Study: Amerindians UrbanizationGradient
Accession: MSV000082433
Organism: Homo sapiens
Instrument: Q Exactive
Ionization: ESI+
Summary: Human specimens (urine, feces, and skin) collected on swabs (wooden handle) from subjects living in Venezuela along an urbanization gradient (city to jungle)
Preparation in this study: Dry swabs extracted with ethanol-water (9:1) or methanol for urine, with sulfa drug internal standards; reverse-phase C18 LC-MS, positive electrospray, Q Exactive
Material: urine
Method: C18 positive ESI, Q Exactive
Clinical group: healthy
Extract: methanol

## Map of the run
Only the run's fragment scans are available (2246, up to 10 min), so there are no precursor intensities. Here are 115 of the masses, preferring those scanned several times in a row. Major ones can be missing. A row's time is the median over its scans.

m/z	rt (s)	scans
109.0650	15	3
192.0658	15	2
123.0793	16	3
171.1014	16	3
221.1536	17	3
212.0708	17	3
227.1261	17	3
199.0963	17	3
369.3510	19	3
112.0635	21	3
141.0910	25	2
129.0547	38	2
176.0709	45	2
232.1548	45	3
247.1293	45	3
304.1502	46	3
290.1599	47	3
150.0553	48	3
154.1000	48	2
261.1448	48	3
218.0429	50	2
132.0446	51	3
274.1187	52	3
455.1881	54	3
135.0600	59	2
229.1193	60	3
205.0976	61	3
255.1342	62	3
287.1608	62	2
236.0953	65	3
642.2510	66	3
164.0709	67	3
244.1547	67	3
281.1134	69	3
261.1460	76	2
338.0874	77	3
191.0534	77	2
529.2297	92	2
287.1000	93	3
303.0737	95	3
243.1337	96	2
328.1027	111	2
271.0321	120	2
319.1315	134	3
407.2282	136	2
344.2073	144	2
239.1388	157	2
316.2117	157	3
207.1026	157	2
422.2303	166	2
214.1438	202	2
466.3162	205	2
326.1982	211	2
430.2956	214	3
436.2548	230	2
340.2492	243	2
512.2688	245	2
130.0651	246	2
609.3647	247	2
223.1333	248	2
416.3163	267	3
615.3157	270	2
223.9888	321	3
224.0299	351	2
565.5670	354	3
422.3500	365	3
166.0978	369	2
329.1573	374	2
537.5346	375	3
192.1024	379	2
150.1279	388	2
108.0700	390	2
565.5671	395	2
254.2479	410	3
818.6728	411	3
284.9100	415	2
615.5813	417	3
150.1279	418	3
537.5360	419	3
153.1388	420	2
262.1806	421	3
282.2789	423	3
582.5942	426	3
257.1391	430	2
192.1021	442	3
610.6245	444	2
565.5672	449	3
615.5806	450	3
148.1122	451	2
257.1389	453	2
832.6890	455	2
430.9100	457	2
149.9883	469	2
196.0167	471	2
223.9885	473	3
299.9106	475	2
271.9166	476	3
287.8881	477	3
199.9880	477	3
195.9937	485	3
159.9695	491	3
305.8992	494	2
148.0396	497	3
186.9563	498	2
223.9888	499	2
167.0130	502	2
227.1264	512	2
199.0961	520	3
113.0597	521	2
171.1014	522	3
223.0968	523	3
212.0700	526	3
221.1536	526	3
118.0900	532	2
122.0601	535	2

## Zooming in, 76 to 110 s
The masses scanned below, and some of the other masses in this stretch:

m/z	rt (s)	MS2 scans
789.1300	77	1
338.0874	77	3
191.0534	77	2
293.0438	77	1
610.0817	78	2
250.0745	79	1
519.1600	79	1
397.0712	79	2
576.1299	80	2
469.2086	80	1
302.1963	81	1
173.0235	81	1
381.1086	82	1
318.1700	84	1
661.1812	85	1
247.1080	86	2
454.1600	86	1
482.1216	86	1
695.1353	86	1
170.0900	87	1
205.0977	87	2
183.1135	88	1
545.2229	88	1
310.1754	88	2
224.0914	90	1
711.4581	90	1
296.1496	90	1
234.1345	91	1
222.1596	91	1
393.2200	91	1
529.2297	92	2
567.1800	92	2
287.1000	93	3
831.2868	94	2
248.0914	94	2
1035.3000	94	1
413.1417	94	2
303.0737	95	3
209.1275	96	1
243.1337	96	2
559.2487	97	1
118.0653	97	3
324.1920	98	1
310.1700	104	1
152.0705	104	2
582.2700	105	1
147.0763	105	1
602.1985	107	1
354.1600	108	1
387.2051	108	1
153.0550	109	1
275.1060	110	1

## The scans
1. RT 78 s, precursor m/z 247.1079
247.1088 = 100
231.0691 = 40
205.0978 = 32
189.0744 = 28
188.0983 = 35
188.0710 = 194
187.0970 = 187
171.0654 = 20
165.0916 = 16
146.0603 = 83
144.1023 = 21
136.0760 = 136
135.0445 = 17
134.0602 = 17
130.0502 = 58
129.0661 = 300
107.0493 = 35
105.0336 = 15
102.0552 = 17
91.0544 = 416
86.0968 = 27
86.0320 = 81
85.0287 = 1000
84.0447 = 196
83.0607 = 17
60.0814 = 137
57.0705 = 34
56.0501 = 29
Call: The ion is C13H15N2O3+. (p = 0.96). Likely class: Carboxylic acids and derivatives.
Peak formulas, by exact mass:
- m/z 60.0814 C3H10N+ loss of C10H5NO3
- m/z 84.0447 C4H6NO+ loss of C9H9NO2
- m/z 85.0287 C4H5O2+ loss of C9H10N2O
- m/z 91.0544 C7H7+ loss of C6H8N2O3
- m/z 129.0661 C5H9N2O2+ loss of C8H6O
- m/z 130.0502 C5H8NO3+ loss of C8H7N
- m/z 136.0760 C8H10NO+ loss of C5H5NO2
- m/z 146.0603 C9H8NO+ loss of C4H7NO2
- m/z 188.0710 C11H10NO2+ loss of C2H5NO
- m/z 247.1088 precursor

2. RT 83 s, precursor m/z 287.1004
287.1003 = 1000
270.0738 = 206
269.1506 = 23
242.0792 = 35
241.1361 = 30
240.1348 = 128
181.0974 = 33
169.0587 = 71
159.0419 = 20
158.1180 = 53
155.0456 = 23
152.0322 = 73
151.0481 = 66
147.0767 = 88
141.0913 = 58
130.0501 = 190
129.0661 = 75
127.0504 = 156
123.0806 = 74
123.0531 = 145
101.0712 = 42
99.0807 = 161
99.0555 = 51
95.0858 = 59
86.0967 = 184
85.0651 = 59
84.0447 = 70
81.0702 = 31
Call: Tentatively Phenylacetylglutamine, NC(=O)CCC(NC(=O)Cc1ccccc1)C(=O)O (C13H16N2O4, [M+Na]+). (p = 0.64).
Possible structures for C13H16N2O4 [M+Na]+ (probability):
- Phenylacetylglutamine, NC(=O)CCC(NC(=O)Cc1ccccc1)C(=O)O 0.64
- not listed 0.36
Peak formulas, by exact mass:
- m/z 81.0702 C6H9+
- m/z 84.0447 C4H6NO+
- m/z 85.0651 C5H9O+
- m/z 86.0967 C5H12N+
- m/z 95.0858 C7H11+ loss of C6H5N2NaO4
- m/z 99.0555 C4H7N2O+ loss of C9H9NaO3
- m/z 99.0807 C6H11O+ loss of C7H5N2NaO3
- m/z 101.0712 C4H9N2O+ loss of C9H7NaO3
- m/z 123.0531 C4H8N2NaO+ loss of C9H8O3
- m/z 123.0806 C8H11O+ loss of C5H5N2NaO3
- m/z 127.0504 C5H7N2O2+ loss of C8H9NaO2
- m/z 129.0661 C5H9N2O2+ loss of C8H7NaO2
- m/z 130.0501 C5H8NO3+ loss of C8H8NNaO
- m/z 141.0913 C8H13O2+ loss of C5H3N2NaO2
- m/z 147.0767 C5H11N2O3+ loss of C8H5NaO
- m/z 151.0481 C5H8N2NaO2+ loss of C8H8O2
- m/z 152.0322 C5H7NNaO3+ loss of C8H9NO
- m/z 155.0456 C6H7N2O3+ loss of C7H9NaO
- m/z 159.0419 C8H8NaO2+ loss of C5H8N2O2
- m/z 169.0587 C5H10N2NaO3+ loss of C8H6O
- m/z 181.0974 C9H13N2O2+ loss of C4H3NaO2
- m/z 242.0792 C12H13NNaO3+ loss of CH3NO
- m/z 270.0738 C13H13NNaO4+ loss of NH3
- m/z 287.1003 precursor

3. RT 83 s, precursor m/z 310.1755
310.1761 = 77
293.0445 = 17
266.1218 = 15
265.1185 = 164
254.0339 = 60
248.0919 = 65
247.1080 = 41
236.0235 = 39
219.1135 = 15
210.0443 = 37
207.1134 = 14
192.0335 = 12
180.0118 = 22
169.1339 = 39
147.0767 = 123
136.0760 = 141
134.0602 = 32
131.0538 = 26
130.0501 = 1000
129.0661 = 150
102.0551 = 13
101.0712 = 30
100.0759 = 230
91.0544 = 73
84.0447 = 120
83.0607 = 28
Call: Best ion formula, uncertain: C15H24N3O4+. (p = 0.89). Likely class: Carboxylic acids and derivatives.
Peak formulas, by exact mass:
- m/z 84.0447 C4H6NO+
- m/z 91.0544 C7H7+
- m/z 100.0759 C5H10NO+
- m/z 129.0661 C5H9N2O2+ loss of C10H15NO2
- m/z 130.0501 C5H8NO3+ loss of C10H16N2O
- m/z 136.0760 C8H10NO+ loss of C7H14N2O3
- m/z 147.0767 C5H11N2O3+ loss of C10H13NO
- m/z 247.1080 C13H15N2O3+
- m/z 265.1185 C13H17N2O4+ loss of C2H7N
- m/z 310.1761 precursor

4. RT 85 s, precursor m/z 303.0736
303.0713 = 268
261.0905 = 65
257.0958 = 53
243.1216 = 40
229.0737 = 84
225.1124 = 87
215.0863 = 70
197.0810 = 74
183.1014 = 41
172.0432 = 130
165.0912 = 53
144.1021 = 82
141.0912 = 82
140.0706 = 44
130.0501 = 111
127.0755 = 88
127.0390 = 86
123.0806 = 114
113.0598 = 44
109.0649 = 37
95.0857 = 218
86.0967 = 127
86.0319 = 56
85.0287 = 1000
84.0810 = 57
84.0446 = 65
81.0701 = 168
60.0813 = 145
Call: Appears at about the same time as scan 2, and together they fit one molecule, C13H16N2O4, as [M+Na]+ there and [M+K]+ here. Tentatively Phenylacetylglutamine, NC(=O)CCC(NC(=O)Cc1ccccc1)C(=O)O (C13H16N2O4, [M+K]+). This ion alone may not settle the call. (p = 0.63).
Peak formulas, by exact mass:
- m/z 60.0813 C3H10N+
- m/z 81.0701 C6H9+
- m/z 84.0446 C4H6NO+
- m/z 84.0810 C5H10N+
- m/z 85.0287 C4H5O2+
- m/z 86.0967 C5H12N+
- m/z 95.0857 C7H11+
- m/z 113.0598 C6H9O2+ loss of C7H7KN2O2
- m/z 123.0806 C8H11O+ loss of C5H5KN2O3
- m/z 127.0390 C6H7O3+ loss of C7H9KN2O
- m/z 127.0755 C7H11O2+ loss of C6H5KN2O2
- m/z 130.0501 C5H8NO3+ loss of C8H8KNO
- m/z 140.0706 C7H10NO2+ loss of C6H6KNO2
- m/z 141.0912 C8H13O2+ loss of C5H3KN2O2
- m/z 144.1021 C7H14NO2+ loss of C6H2KNO2
- m/z 165.0912 C10H13O2+ loss of C3H3KN2O2
- m/z 183.1014 C10H15O3+ loss of C3HKN2O
- m/z 197.0810 C10H13O4+ loss of C3H3KN2
- m/z 229.0737 C11H14KN2O+ loss of C2H2O3
- m/z 303.0713 precursor

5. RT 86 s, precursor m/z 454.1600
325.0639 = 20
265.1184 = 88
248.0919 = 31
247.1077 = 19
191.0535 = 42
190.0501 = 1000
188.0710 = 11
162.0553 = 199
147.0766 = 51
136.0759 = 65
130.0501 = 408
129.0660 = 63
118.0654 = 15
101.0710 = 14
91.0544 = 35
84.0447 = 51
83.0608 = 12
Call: Best ion formula, uncertain: C18H29N3NaO7S+. This ion alone may not settle the call. (p = 0.63).
Peak formulas, by exact mass:
- m/z 84.0447 C4H6NO+
- m/z 129.0660 C5H9N2O2+
- m/z 130.0501 C5H8NO3+
- m/z 136.0759 C8H10NO+
- m/z 147.0766 C5H11N2O3+
- m/z 162.0553 C9H8NO2+
- m/z 265.1184 C13H17N2O4+ loss of C5H12NNaO3S

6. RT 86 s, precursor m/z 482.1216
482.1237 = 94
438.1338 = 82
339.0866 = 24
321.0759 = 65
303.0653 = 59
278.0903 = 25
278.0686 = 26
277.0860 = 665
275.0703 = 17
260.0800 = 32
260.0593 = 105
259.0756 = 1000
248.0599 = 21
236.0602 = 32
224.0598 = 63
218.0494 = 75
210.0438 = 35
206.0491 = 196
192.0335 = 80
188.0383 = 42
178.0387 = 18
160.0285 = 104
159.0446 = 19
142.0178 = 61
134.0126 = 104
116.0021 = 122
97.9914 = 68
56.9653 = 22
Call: Formula candidates: C21H25NO10P+, score 0.47.

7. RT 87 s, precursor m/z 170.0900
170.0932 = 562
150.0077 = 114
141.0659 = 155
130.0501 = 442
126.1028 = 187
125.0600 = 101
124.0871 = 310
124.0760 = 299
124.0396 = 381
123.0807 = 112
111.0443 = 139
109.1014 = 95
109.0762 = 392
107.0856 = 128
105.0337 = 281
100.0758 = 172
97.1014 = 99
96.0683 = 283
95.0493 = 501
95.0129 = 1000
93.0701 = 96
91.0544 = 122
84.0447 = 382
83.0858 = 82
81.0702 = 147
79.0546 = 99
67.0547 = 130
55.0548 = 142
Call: Unassigned.

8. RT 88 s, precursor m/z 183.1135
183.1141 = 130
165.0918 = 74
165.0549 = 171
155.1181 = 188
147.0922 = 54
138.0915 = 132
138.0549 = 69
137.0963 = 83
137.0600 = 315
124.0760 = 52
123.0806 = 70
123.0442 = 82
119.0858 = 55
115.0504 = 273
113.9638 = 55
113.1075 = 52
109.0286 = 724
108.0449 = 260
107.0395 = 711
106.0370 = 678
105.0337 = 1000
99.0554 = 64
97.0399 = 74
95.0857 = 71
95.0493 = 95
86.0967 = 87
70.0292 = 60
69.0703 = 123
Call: The ion is C9H15N2O2+. May be an in-source fragment. (p = 0.97).
Peak formulas, by exact mass:
- m/z 69.0703 C5H9+ loss of C4H6N2O2
- m/z 70.0292 C3H4NO+ loss of C6H11NO
- m/z 86.0967 C5H12N+ loss of C4H3NO2
- m/z 95.0493 C6H7O+ loss of C3H8N2O
- m/z 95.0857 C7H11+ loss of C2H4N2O2
- m/z 97.0399 C4H5N2O+ loss of C5H10O
- m/z 99.0554 C4H7N2O+ loss of C5H8O
- m/z 105.0337 C7H5O+
- m/z 109.0286 C6H5O2+ loss of C3H10N2
- m/z 113.1075 C6H13N2+ loss of C3H2O2
- m/z 115.0504 C4H7N2O2+ loss of C5H8
- m/z 123.0442 C7H7O2+ loss of C2H8N2
- m/z 123.0806 C8H11O+ loss of CH4N2O
- m/z 124.0760 C7H10NO+ loss of C2H5NO
- m/z 137.0600 C8H9O2+ loss of CH6N2
- m/z 138.0549 C7H8NO2+ loss of C2H7N
- m/z 138.0915 C8H12NO+ loss of CH3NO
- m/z 147.0922 C9H11N2+ loss of 2 H2O
- m/z 155.1181 C8H15N2O+ loss of CO
- m/z 183.1141 precursor

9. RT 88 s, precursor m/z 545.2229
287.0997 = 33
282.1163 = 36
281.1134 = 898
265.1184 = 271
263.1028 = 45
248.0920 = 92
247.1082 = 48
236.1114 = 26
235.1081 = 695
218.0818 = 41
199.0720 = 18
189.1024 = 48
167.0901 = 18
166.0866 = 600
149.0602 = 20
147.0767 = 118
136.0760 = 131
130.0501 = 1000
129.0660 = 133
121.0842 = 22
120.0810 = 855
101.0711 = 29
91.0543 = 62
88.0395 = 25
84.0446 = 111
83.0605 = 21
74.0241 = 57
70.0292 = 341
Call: Fragments with one fitting formula: 147.0767 C5H11N2O3+, 130.0501 C5H8NO3+, 129.0660 C5H9N2O2+, 120.0810 C8H10N+, 91.0543 C7H7+, 84.0446 C4H6NO+, 74.0241 C2H4NO2+, 70.0292 C3H4NO+. Possible markers: 120.0810 (phenylalanine immonium).

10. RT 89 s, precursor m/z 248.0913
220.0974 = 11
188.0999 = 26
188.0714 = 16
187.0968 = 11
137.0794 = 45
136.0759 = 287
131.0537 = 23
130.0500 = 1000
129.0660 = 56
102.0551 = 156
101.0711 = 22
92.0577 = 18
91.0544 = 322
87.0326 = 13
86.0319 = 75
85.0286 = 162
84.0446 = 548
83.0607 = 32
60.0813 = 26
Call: [M+H-H2O]+ of C13H15NO5; a weak lead is N-Phenylacetylglutamic acid, O=C(O)CCC(NC(=O)Cc1ccccc1)C(=O)O or something close to it. (p = 0.63). Likely class: Carboxylic acids and derivatives.
Possible structures for C13H15NO5 [M+H-H2O]+ (probability):
- N-Phenylacetylglutamic acid, O=C(O)CCC(NC(=O)Cc1ccccc1)C(=O)O 0.45
- not listed 0.55
Peak formulas, by exact mass:
- m/z 84.0446 C4H6NO+ loss of C9H8O3
- m/z 85.0286 C4H5O2+ loss of C9H9NO2
- m/z 91.0544 C7H7+ loss of C6H7NO4
- m/z 102.0551 C4H8NO2+ loss of C9H6O2
- m/z 130.0500 C5H8NO3+ loss of C8H6O
- m/z 136.0759 C8H10NO+ loss of C5H4O3

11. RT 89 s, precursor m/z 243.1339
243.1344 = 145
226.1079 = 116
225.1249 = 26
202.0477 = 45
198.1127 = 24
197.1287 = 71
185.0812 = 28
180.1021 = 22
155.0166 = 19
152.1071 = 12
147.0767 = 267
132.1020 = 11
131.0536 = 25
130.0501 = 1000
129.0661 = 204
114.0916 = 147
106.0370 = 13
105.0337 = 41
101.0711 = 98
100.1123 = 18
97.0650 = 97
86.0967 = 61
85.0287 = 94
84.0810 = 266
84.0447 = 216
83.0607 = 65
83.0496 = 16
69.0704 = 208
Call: Likely formula C11H18N2O4 ([M+H]+, ion C11H19N2O4+). (p = 0.73). Likely class: Carboxylic acids and derivatives.
Peak formulas, by exact mass:
- m/z 69.0704 C5H9+ loss of C6H10N2O4
- m/z 83.0607 C4H7N2+ loss of C7H12O4
- m/z 84.0447 C4H6NO+ loss of C7H13NO3
- m/z 84.0810 C5H10N+ loss of C6H9NO4
- m/z 85.0287 C4H5O2+ loss of C7H14N2O2
- m/z 86.0967 C5H12N+ loss of C6H7NO4
- m/z 97.0650 C6H9O+ loss of C5H10N2O3
- m/z 101.0711 C4H9N2O+ loss of C7H10O3
- m/z 105.0337 C7H5O+
- m/z 114.0916 C6H12NO+ loss of C5H7NO3
- m/z 129.0661 C5H9N2O2+ loss of C6H10O2
- m/z 130.0501 C5H8NO3+ loss of C6H11NO
- m/z 147.0767 C5H11N2O3+ loss of C6H8O
- m/z 197.1287 C10H17N2O2+ loss of CH2O2
- m/z 226.1079 C11H16NO4+ loss of NH3
- m/z 243.1344 precursor

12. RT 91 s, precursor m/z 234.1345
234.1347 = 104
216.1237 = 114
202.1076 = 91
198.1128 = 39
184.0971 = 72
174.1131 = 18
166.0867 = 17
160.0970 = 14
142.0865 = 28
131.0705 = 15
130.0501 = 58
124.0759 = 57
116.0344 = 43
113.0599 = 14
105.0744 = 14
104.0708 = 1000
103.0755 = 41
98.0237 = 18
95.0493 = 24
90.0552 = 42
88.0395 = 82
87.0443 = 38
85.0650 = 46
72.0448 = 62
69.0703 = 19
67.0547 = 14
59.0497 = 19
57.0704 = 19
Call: Tentatively Methyl pantothenate, COC(=O)CCNC(=O)C(O)C(C)(C)CO (C10H19NO5, [M+H]+). (p = 0.65).
Possible structures for C10H19NO5 [M+H]+ (probability):
- Methyl pantothenate, COC(=O)CCNC(=O)C(O)C(C)(C)CO 0.65
- not listed 0.35
Peak formulas, by exact mass:
- m/z 72.0448 C3H6NO+ loss of C7H14O4
- m/z 85.0650 C5H9O+ loss of C5H11NO4
- m/z 88.0395 C3H6NO2+ loss of C7H14O3
- m/z 90.0552 C3H8NO2+ loss of C7H12O3
- m/z 103.0755 C5H11O2+ loss of C5H9NO3
- m/z 104.0708 C4H10NO2+ loss of C6H10O3
- m/z 116.0344 C4H6NO3+ loss of C6H14O2
- m/z 124.0759 C7H10NO+
- m/z 130.0501 C5H8NO3+ loss of C5H12O2
- m/z 184.0971 C9H14NO3+
- m/z 202.1076 C9H16NO4+ loss of CH4O
- m/z 216.1237 C10H18NO4+ loss of H2O
- m/z 234.1347 precursor

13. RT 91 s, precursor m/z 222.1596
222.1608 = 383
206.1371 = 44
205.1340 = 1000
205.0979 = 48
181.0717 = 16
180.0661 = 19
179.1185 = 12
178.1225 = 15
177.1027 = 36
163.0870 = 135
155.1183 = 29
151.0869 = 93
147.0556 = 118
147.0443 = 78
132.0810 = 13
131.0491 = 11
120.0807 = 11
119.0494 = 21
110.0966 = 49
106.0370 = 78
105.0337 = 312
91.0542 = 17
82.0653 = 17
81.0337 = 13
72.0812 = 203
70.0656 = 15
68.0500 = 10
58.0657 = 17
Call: Likely formula C12H19N3O ([M+H]+, ion C12H20N3O+). (p = 0.74).
Peak formulas, by exact mass:
- m/z 72.0812 C4H10N+ loss of C8H10N2O
- m/z 105.0337 C7H5O+ loss of C5H15N3
- m/z 110.0966 C7H12N+ loss of C5H8N2O
- m/z 151.0869 C8H11N2O+ loss of C4H9N
- m/z 163.0870 C9H11N2O+ loss of C3H9N
- m/z 205.1340 C12H17N2O+ loss of NH3
- m/z 222.1608 precursor

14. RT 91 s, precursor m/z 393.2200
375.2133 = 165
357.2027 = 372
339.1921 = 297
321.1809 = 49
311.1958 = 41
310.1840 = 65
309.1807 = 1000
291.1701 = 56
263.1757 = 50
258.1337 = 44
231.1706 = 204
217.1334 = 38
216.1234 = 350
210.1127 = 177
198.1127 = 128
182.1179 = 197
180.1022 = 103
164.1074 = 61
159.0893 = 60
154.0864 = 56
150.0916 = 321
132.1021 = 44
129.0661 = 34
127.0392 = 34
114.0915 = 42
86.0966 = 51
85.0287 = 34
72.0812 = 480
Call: Fragments with one fitting formula: 164.1074 C10H14NO+, 86.0966 C5H12N+, 72.0812 C4H10N+.

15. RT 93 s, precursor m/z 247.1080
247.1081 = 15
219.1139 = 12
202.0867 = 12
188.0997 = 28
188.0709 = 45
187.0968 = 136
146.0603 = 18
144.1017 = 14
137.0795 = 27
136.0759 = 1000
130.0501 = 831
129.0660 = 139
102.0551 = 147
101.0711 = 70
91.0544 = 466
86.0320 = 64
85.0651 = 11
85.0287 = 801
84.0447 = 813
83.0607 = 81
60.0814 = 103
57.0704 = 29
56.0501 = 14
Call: C13H16N2O4, seen as [M+H-H2O]+; assigned to Phenylacetylglutamine, NC(=O)CCC(NC(=O)Cc1ccccc1)C(=O)O. (p = 0.90).
Possible structures (probability):
- Phenylacetylglutamine, NC(=O)CCC(NC(=O)Cc1ccccc1)C(=O)O as [M+H-H2O]+ 0.90
- Antineoplaston A10, O=C1CCC(NC(=O)Cc2ccccc2)C(=O)N1 as [M+H]+ 0.07
- not listed 0.03
Peak formulas, by exact mass:
- m/z 60.0814 C3H10N+ loss of C10H5NO3
- m/z 83.0607 C4H7N2+ loss of C9H8O3
- m/z 84.0447 C4H6NO+ loss of C9H9NO2
- m/z 85.0287 C4H5O2+ loss of C9H10N2O
- m/z 91.0544 C7H7+ benzyl/tropylium
- m/z 101.0711 C4H9N2O+ loss of C9H6O2
- m/z 102.0551 C4H8NO2+ loss of C9H7NO
- m/z 129.0660 C5H9N2O2+ loss of C8H6O
- m/z 130.0501 C5H8NO3+ loss of C8H7N
- m/z 136.0759 C8H10NO+ loss of C5H5NO2
- m/z 188.0709 C11H10NO2+ loss of C2H5NO
- m/z 247.1081 precursor

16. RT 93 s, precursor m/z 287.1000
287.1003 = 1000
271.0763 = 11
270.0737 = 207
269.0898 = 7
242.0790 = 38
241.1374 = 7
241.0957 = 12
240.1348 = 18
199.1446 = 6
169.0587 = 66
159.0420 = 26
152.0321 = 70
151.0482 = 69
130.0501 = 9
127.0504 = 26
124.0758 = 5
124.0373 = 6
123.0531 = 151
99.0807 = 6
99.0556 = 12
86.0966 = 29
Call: Tentative: Phenylacetylglutamine (C13H16N2O4, [M+Na]+), NC(=O)CCC(NC(=O)Cc1ccccc1)C(=O)O, or a close isomer.
Peak formulas, by exact mass:
- m/z 123.0531 C4H8N2NaO+ loss of C9H8O3
- m/z 151.0482 C5H8N2NaO2+ loss of C8H8O2
- m/z 152.0321 C5H7NNaO3+ loss of C8H9NO
- m/z 169.0587 C5H10N2NaO3+ loss of C8H6O
- m/z 270.0737 C13H13NNaO4+ loss of NH3
- m/z 287.1003 precursor

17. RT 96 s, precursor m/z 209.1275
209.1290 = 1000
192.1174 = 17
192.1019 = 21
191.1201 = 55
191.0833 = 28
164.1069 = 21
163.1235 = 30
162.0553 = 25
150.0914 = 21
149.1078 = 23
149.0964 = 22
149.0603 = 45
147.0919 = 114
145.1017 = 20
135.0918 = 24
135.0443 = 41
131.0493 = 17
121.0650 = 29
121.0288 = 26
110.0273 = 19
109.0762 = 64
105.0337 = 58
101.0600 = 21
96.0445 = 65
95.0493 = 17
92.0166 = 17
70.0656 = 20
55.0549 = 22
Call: Best ion formula, uncertain: C11H17N2O2+. A better scan would help confirm this. (p = 0.85).
Peak formulas, by exact mass:
- m/z 55.0549 C4H7+ loss of C7H10N2O2
- m/z 70.0656 C4H8N+ loss of C7H9NO2
- m/z 95.0493 C6H7O+ loss of C5H10N2O
- m/z 96.0445 C5H6NO+ loss of C6H11NO
- m/z 101.0600 C5H9O2+ loss of C6H8N2
- m/z 105.0337 C7H5O+ loss of C4H12N2O
- m/z 109.0762 C6H9N2+ loss of C5H8O2
- m/z 121.0288 C7H5O2+ loss of C4H12N2
- m/z 121.0650 C8H9O+ loss of C3H8N2O
- m/z 131.0493 C9H7O+
- m/z 135.0443 C8H7O2+ loss of C3H10N2
- m/z 135.0918 C8H11N2+ loss of C3H6O2
- m/z 147.0919 C9H11N2+ loss of C2H6O2
- m/z 149.0603 C9H9O2+ loss of C2H8N2
- m/z 149.1078 C9H13N2+ loss of C2H4O2
- m/z 150.0914 C9H12NO+ loss of C2H5NO
- m/z 163.1235 C10H15N2+ loss of CH2O2
- m/z 164.1069 C10H14NO+ loss of CH3NO
- m/z 192.1019 C11H14NO2+ loss of NH3
- m/z 209.1290 precursor

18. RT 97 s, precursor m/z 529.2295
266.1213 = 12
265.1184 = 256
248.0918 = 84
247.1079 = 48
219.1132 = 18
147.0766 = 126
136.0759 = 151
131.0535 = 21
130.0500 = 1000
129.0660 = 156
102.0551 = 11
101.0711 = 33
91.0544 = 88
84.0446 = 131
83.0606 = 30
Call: This mass peaks at the same time as that of scan 2, and the two masses fit one molecule, C13H16N2O4, as [M+Na]+ there and [2M+H]+ here. The ion is then C26H33N4O8+.
Peak formulas, by exact mass:
- m/z 84.0446 C4H6NO+
- m/z 91.0544 C7H7+
- m/z 129.0660 C5H9N2O2+
- m/z 130.0500 C5H8NO3+
- m/z 136.0759 C8H10NO+
- m/z 147.0766 C5H11N2O3+
- m/z 247.1079 C13H15N2O3+
- m/z 248.0918 C13H14NO4+
- m/z 265.1184 C13H17N2O4+

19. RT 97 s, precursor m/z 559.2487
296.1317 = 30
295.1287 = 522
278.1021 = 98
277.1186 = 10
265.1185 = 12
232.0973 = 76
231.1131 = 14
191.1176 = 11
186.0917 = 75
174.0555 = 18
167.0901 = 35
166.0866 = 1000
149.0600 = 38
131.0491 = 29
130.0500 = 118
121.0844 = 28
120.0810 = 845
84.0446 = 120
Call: Fragments with one fitting formula: 130.0500 C5H8NO3+, 120.0810 C8H10N+, 84.0446 C4H6NO+. Possible markers: 120.0810 (phenylalanine immonium).

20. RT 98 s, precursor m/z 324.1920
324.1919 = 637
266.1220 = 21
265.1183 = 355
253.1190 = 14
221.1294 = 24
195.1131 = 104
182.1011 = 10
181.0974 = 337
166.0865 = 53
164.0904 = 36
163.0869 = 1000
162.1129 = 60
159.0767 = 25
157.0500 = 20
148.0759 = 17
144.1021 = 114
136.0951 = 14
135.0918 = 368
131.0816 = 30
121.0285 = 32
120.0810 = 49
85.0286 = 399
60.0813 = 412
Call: Best ion formula, uncertain: C16H26N3O4+. (p = 0.51).
Peak formulas, by exact mass:
- m/z 60.0813 C3H10N+
- m/z 85.0286 C4H5O2+
- m/z 120.0810 C8H10N+
- m/z 135.0918 C8H11N2+ loss of C8H15NO4
- m/z 144.1021 C7H14NO2+ loss of C9H12N2O2
- m/z 162.1129 C7H16NO3+ loss of C9H10N2O
- m/z 163.0869 C9H11N2O+ loss of C7H15NO3
- m/z 166.0865 C9H12NO2+ loss of C7H14N2O2
- m/z 181.0974 C9H13N2O2+ loss of C7H13NO2
- m/z 195.1131 C10H15N2O2+ loss of C6H11NO2
- m/z 265.1183 C13H17N2O4+ loss of C3H9N
- m/z 324.1919 precursor

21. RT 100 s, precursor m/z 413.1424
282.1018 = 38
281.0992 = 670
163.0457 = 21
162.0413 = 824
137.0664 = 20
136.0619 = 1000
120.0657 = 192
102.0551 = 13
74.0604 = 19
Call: Neutral formula C15H20N6O8 ([M+H]+); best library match N6-Threonylcarbamoyladenosine, SMILES CC(O)C(NC(=O)Nc1ncnc2c1ncn2C1OC(CO)C(O)C1O)C(=O)O.
Peak formulas, by exact mass:
- m/z 74.0604 C3H8NO+
- m/z 102.0551 C4H8NO2+
- m/z 120.0657 C4H10NO3+
- m/z 136.0619 C5H6N5+ protonated adenine
- m/z 162.0413 C6H4N5O+
- m/z 281.0992 C10H13N6O4+ loss of C5H8O4

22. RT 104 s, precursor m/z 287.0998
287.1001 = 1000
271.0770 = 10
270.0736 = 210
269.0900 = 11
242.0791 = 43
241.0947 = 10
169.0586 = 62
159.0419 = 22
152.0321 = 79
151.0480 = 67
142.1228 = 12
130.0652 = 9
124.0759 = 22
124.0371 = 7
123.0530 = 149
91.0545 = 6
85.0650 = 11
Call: C13H16N2O4, seen as [M+Na]+. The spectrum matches Phenylacetylglutamine, NC(=O)CCC(NC(=O)Cc1ccccc1)C(=O)O (MSI level 2).
Peak formulas, by exact mass:
- m/z 123.0530 C4H8N2NaO+ loss of C9H8O3
- m/z 151.0480 C5H8N2NaO2+ loss of C8H8O2
- m/z 152.0321 C5H7NNaO3+ loss of C8H9NO
- m/z 169.0586 C5H10N2NaO3+ loss of C8H6O
- m/z 270.0736 C13H13NNaO4+ loss of NH3
- m/z 287.1001 precursor

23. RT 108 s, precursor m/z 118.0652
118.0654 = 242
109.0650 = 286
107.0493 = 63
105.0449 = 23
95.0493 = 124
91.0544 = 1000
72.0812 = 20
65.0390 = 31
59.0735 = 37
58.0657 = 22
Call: The ion is C8H8N+. (p = 1.00).
Peak formulas, by exact mass:
- m/z 91.0544 C7H7+ loss of HCN
- m/z 118.0654 precursor

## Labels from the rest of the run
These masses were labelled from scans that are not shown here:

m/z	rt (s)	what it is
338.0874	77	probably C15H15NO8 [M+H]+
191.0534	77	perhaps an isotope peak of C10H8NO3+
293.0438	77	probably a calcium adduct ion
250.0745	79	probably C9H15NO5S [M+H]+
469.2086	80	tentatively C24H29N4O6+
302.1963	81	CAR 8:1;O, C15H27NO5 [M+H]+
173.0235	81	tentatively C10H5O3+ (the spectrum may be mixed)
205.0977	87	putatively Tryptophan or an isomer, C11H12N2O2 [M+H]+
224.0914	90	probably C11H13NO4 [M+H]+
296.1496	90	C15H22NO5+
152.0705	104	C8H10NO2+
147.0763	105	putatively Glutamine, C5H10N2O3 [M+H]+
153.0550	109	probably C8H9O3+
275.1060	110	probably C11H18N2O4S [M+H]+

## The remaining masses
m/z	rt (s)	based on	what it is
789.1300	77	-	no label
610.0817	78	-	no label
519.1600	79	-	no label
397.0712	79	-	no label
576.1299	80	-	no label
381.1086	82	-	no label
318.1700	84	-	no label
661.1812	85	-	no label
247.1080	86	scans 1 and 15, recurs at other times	Phenylacetylglutamine, C13H16N2O4 [M+H-H2O]+ (perhaps background, or a peak's tail)
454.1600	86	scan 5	tentatively C18H29N3NaO7S+
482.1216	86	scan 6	no label
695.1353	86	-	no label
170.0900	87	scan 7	no label
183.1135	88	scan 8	probably C9H15N2O2+
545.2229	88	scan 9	no label
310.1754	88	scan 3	tentatively C15H24N3O4+
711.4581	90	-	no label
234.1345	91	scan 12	tentatively Methyl pantothenate, C10H19NO5 [M+H]+
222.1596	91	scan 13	probably C12H19N3O [M+H]+
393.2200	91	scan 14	no label
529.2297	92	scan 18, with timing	probably [2M+H]+ of the molecule that gives 287.1000 (putatively Phenylacetylglutamine)
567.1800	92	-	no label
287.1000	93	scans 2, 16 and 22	putatively Phenylacetylglutamine, C13H16N2O4 [M+Na]+
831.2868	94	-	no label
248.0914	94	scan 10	tentatively N-Phenylacetylglutamic acid or an isomer, C13H15NO5 [M+H-H2O]+
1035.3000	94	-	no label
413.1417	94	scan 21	putatively N6-Threonylcarbamoyladenosine, C15H20N6O8 [M+H]+
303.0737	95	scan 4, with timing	probably [M+K]+ of the molecule that gives 287.1000 (putatively Phenylacetylglutamine)
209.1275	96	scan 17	tentatively C11H17N2O2+
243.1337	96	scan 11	probably C11H18N2O4 [M+H]+
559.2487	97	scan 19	no label
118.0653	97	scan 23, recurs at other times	C8H8N+ (perhaps background, or a peak's tail)
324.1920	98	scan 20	tentatively C16H26N3O4+
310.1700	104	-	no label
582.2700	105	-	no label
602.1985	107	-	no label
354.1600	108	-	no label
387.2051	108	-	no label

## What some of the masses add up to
- At 93 s, 3 masses probably come from one molecule, putatively Phenylacetylglutamine (C13H16N2O4): 287.1000 [M+Na]+, 303.0737 [M+K]+ and 529.2297 [2M+H]+.